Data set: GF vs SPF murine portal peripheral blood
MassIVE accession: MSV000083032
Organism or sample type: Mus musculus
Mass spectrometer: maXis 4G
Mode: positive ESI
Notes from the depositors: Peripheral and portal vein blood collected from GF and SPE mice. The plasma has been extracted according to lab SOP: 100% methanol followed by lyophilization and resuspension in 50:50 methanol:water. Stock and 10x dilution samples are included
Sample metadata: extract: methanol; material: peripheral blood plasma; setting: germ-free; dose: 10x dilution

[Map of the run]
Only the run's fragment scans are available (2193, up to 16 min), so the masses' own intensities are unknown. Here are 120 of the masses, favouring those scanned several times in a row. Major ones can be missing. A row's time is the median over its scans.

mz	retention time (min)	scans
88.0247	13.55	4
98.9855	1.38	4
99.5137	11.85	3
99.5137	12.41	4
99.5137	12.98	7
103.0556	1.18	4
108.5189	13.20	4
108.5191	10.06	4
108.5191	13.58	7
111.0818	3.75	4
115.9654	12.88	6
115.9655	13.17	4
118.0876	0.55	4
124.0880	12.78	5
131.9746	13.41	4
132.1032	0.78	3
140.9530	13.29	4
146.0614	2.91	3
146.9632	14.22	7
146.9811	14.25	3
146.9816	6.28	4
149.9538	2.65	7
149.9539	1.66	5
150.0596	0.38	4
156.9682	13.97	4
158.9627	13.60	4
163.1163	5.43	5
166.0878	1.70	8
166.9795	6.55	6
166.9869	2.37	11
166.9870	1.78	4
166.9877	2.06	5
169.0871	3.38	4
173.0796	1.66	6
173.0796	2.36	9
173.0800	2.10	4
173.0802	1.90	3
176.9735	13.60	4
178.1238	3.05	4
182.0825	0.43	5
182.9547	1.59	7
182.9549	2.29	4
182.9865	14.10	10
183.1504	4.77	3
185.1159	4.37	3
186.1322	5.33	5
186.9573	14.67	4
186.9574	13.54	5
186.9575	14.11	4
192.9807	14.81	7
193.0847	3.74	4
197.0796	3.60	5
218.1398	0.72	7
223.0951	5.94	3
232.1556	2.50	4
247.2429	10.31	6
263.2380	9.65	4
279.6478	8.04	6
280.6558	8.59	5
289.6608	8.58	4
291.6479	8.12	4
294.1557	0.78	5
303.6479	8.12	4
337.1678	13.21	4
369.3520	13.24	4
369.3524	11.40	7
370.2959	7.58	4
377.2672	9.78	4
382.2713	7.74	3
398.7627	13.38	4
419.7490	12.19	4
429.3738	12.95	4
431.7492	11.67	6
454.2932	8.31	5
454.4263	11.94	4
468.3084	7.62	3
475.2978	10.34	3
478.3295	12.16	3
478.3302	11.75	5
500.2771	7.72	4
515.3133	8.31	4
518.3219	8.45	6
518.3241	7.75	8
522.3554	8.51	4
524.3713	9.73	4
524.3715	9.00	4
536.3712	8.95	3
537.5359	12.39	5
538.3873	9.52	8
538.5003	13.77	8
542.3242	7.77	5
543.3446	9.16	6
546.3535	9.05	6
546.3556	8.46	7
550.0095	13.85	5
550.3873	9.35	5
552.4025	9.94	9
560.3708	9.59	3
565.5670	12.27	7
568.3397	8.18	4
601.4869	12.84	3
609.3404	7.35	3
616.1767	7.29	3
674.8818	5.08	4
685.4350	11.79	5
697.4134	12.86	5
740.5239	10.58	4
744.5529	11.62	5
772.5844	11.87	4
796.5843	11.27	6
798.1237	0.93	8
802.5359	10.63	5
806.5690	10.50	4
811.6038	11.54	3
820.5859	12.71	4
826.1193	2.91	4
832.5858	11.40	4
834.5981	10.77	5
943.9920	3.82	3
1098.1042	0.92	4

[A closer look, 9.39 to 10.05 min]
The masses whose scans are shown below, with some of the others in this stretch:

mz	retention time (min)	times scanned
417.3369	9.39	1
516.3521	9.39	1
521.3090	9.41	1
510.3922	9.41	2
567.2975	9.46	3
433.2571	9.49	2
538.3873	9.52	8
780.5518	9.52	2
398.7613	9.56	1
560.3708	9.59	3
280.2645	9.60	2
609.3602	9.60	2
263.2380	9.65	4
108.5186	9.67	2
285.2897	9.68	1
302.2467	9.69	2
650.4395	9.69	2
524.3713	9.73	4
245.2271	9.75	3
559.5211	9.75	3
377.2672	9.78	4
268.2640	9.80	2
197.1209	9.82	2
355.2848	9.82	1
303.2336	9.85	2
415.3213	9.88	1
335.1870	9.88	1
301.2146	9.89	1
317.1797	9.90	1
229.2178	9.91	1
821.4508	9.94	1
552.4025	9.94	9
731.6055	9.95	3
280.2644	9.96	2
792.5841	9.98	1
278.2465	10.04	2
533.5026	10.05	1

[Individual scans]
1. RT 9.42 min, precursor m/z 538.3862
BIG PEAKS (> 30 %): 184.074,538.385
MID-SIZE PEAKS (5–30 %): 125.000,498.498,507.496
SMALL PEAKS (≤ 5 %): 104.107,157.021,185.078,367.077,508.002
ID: Fragments are those of a lysophosphatidylcholine. Mass fits LPC 19:0, C27H56NO7P, as [M+H]+.
Peak formulas, by exact mass:
  538.385 precursor
  184.074 C5H15NO4P+
  125.000 C2H6O4P+

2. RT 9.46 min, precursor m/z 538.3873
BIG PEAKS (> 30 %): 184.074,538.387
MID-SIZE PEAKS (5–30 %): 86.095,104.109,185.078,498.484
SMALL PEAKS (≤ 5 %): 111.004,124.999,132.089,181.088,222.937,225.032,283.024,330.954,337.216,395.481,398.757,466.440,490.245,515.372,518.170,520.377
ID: lysophosphatidylcholine; LPC 19:0; C27H56NO7P; [M+H]+. The spectrum gives chain length, not branching or attachment site.
Peak formulas, by exact mass:
  538.387 precursor
  184.074 C5H15NO4P+

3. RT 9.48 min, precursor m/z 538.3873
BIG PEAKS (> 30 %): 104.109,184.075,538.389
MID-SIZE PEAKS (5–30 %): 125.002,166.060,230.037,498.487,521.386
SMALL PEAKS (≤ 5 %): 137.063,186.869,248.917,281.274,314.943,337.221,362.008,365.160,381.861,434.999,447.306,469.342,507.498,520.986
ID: lysophosphatidylcholine; LPC 19:0; C27H56NO7P; [M+H]+. The spectrum gives chain length, not branching or attachment site.
Peak formulas, by exact mass:
  538.389 precursor
  184.075 C5H15NO4P+
  125.002 C2H6O4P+

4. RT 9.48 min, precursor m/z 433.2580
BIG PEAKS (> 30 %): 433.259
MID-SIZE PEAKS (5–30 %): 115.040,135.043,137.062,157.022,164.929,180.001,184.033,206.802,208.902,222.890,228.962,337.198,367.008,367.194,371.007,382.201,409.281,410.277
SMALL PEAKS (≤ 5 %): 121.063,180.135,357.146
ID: No formula scored well. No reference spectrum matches.

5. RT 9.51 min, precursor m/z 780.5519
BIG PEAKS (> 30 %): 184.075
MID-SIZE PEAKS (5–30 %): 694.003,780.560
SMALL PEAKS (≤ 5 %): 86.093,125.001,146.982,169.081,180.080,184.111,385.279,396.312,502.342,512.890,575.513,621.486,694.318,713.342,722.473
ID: Composition C42H80NNaO8P+; not identified further. Class: Glycerophospholipids. This ion alone may not settle the call.

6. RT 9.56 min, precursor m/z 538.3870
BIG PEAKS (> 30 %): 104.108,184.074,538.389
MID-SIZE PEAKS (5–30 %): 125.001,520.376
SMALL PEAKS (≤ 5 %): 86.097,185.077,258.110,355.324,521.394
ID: Lipid: LPC 19:0 (C27H56NO7P, [M+H]+).
Peak formulas, by exact mass:
  538.389 precursor
  184.074 C5H15NO4P+
  125.001 C2H6O4P+
  104.108 C5H14NO+

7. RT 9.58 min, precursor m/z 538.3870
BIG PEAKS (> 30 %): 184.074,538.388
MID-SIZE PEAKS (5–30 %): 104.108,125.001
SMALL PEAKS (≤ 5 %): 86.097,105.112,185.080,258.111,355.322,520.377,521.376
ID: LPC 19:0, C27H56NO7P, [M+H]+; lysophosphatidylcholine by its class-specific fragments. The spectrum gives chain length, not branching or attachment site.
Peak formulas, by exact mass:
  538.388 precursor
  520.377 C27H55NO6P+ loss of H2O
  184.074 C5H15NO4P+
  125.001 C2H6O4P+
  104.108 C5H14NO+

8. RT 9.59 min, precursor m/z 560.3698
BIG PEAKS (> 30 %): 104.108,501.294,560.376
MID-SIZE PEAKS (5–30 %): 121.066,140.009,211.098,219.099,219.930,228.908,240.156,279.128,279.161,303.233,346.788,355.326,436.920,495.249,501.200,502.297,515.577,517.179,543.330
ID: Appears at about the same time as scan 1, and the two masses fit one molecule, C27H56NO7P, as [M+H]+ there and [M+Na]+ here. The ion is then C27H56NNaO7P+.

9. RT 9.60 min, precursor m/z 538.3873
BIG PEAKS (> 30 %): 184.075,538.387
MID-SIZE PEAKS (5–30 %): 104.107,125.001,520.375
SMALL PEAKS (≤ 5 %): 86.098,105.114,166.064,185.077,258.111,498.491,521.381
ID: Lipid: LPC 19:0 (C27H56NO7P, [M+H]+).
Peak formulas, by exact mass:
  538.387 precursor
  184.075 C5H15NO4P+
  125.001 C2H6O4P+
  104.107 C5H14NO+

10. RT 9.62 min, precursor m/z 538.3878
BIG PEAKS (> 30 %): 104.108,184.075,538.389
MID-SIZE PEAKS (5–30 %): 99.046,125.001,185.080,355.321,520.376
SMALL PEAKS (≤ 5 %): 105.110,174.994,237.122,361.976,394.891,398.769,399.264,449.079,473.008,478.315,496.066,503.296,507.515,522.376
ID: Level 3: LPC 19:0 | C27H56NO7P | [M+H]+.
Peak formulas, by exact mass:
  538.389 precursor
  184.075 C5H15NO4P+
  125.001 C2H6O4P+
  104.108 C5H14NO+

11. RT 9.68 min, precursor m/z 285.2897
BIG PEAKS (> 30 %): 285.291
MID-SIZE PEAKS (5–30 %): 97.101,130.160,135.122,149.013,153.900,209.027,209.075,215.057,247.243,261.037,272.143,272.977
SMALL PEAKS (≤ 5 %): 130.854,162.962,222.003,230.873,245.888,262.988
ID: Ion formula probably C17H37N2O+. A better scan would help confirm this.

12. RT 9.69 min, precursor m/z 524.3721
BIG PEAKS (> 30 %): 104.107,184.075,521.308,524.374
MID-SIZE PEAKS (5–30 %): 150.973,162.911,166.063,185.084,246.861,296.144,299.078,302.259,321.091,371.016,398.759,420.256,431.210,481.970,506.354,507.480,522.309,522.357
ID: Lipid: LPC 18:0 (C26H54NO7P, [M+H]+).
Peak formulas, by exact mass:
  524.374 precursor
  185.084 C12H11NO+•
  184.075 C5H15NO4P+
  104.107 C5H14NO+

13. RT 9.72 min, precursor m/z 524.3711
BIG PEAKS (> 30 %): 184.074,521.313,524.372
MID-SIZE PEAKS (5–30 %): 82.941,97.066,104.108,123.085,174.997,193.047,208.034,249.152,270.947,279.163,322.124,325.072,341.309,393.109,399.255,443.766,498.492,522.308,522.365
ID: LPC 18:0, C26H54NO7P, [M+H]+; lysophosphatidylcholine by its class-specific fragments.
Peak formulas, by exact mass:
  399.255 C18H40O7P+ loss of C8H15N
  341.309 C21H41O3+ loss of C5H14NO4P
  184.074 C5H15NO4P+
  104.108 C5H14NO+
  97.066 C6H9O+

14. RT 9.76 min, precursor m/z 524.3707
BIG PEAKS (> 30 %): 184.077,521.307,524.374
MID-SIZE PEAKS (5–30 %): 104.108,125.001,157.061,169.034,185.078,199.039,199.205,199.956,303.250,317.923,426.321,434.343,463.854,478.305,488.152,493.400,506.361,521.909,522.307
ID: Composition C26H55NO7P+; not identified further.

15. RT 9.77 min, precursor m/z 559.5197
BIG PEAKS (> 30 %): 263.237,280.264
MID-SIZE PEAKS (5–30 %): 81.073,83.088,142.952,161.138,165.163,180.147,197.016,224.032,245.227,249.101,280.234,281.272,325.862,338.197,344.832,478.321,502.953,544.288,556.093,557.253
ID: Ion formula probably C36H67N2O2+.

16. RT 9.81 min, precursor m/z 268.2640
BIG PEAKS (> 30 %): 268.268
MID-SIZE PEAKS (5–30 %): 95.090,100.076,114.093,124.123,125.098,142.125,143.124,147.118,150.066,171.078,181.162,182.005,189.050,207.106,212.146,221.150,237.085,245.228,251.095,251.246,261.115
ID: No formula scored well. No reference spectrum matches.

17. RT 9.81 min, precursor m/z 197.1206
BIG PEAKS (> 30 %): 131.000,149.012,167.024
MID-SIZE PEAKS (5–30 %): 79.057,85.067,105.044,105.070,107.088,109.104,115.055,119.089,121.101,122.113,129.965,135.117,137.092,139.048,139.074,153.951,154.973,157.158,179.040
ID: No formula scored well. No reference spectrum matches.

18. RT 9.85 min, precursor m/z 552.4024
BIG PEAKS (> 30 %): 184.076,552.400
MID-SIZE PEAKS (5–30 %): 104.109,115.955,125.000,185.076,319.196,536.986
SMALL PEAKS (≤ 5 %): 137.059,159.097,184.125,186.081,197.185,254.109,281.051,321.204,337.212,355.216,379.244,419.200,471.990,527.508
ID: lysophosphatidylcholine; LPC 20:0; C28H58NO7P; [M+H]+. The spectrum gives chain length, not branching or attachment site.
Peak formulas, by exact mass:
  184.076 C5H15NO4P+
  125.000 C2H6O4P+
  104.109 C5H14NO+

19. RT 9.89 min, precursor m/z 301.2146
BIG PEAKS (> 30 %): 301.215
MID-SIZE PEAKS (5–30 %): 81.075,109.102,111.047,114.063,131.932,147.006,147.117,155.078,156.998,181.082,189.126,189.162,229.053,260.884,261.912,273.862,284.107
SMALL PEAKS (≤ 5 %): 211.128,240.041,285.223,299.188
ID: Composition C18H30NaO2+; not identified further. This ion alone may not settle the call.

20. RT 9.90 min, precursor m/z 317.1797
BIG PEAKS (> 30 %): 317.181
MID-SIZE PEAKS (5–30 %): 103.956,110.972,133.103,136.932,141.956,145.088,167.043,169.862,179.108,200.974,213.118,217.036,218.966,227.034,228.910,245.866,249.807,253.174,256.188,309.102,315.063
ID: No formula scored well. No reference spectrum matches.

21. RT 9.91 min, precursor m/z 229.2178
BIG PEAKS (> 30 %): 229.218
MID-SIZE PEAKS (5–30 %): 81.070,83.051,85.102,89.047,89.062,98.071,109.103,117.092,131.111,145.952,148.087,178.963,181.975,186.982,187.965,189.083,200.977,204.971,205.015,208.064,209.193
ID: Ion formula probably C14H29O2+. A better scan would help confirm this.

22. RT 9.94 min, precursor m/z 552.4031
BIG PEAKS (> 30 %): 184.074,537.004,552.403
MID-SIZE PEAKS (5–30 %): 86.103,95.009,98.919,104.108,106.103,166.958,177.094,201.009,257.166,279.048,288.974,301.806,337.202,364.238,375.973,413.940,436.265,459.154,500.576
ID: lysophosphatidylcholine; LPC 20:0; C28H58NO7P; [M+H]+.
Peak formulas, by exact mass:
  552.403 precursor
  184.074 C5H15NO4P+
  104.108 C5H14NO+

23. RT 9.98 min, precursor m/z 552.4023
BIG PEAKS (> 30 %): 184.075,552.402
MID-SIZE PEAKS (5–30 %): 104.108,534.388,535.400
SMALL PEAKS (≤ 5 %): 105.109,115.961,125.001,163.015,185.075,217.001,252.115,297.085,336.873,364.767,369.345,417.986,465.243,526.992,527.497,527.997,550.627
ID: lysophosphatidylcholine; LPC 20:0; C28H58NO7P; [M+H]+. The spectrum gives chain length, not branching or attachment site.
Peak formulas, by exact mass:
  552.402 precursor
  184.075 C5H15NO4P+
  125.001 C2H6O4P+
  104.108 C5H14NO+

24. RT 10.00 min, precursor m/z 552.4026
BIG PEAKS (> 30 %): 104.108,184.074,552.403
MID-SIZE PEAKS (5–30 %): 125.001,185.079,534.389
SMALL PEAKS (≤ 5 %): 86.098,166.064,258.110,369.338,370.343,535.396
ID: Fragments are those of a lysophosphatidylcholine. Mass fits LPC 20:0, C28H58NO7P, as [M+H]+.
Peak formulas, by exact mass:
  552.403 precursor
  184.074 C5H15NO4P+
  125.001 C2H6O4P+
  104.108 C5H14NO+
  86.098 C5H12N+

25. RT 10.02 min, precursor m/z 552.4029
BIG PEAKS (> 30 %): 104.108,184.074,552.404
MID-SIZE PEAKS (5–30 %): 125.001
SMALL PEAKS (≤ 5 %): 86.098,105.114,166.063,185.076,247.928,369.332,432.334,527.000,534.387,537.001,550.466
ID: [M+H]+ of LPC 20:0, C28H58NO7P (rule-based lipid annotation).
Peak formulas, by exact mass:
  552.404 precursor
  184.074 C5H15NO4P+
  166.063 C5H13NO3P+
  125.001 C2H6O4P+
  104.108 C5H14NO+

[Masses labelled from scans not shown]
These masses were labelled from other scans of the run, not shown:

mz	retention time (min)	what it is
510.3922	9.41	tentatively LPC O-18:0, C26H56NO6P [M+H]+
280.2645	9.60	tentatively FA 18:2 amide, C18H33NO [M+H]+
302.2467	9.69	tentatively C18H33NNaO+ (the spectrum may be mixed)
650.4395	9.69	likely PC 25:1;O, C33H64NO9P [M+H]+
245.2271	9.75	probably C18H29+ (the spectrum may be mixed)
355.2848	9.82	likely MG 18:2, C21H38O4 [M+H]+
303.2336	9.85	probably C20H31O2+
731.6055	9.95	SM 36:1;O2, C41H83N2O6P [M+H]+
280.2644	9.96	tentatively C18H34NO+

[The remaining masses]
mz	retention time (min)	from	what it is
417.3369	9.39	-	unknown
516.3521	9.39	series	probably a PEG-type polymer or detergent, one of a series 44.026 Da apart in neutral mass
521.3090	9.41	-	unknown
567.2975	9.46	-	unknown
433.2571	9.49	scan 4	unknown
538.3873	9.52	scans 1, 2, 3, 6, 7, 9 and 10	LPC 19:0, C27H56NO7P [M+H]+
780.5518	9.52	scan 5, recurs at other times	probably C42H80NNaO8P+ (perhaps background, or a peak's tail)
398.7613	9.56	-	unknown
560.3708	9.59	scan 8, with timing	probably [M+Na]+ of the molecule that gives 538.3873 (LPC 19:0)
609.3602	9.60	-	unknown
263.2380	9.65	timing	probably [M+H-NH3]+ of the molecule that gives 280.2645 (tentatively FA 18:2 amide)
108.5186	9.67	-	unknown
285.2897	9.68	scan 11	tentatively C17H37N2O+
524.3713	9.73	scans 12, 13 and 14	LPC 18:0, C26H54NO7P [M+H]+
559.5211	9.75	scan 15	tentatively C36H67N2O2+
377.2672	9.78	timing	probably [M+Na]+ of the molecule that gives 355.2848 (likely MG 18:2)
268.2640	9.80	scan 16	unknown
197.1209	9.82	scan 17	unknown
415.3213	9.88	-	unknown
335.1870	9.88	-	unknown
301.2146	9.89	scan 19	probably C18H30NaO2+
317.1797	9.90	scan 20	unknown
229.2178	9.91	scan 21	tentatively C14H29O2+
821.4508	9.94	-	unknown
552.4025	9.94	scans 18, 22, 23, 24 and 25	LPC 20:0, C28H58NO7P [M+H]+
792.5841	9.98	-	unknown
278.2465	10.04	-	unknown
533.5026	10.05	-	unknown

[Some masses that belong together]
- At 9.52 min, 2 masses probably come from one molecule, LPC 19:0 (C27H56NO7P): 538.3873 [M+H]+ and 560.3708 [M+Na]+.
- At 9.60 min, 2 masses probably come from one molecule, tentatively FA 18:2 amide (C18H33NO): 280.2645 [M+H]+ and 263.2380 [M+H-NH3]+.
- At 9.82 min, 2 masses probably come from one molecule, likely MG 18:2 (C21H38O4): 355.2848 [M+H]+ and 377.2672 [M+Na]+.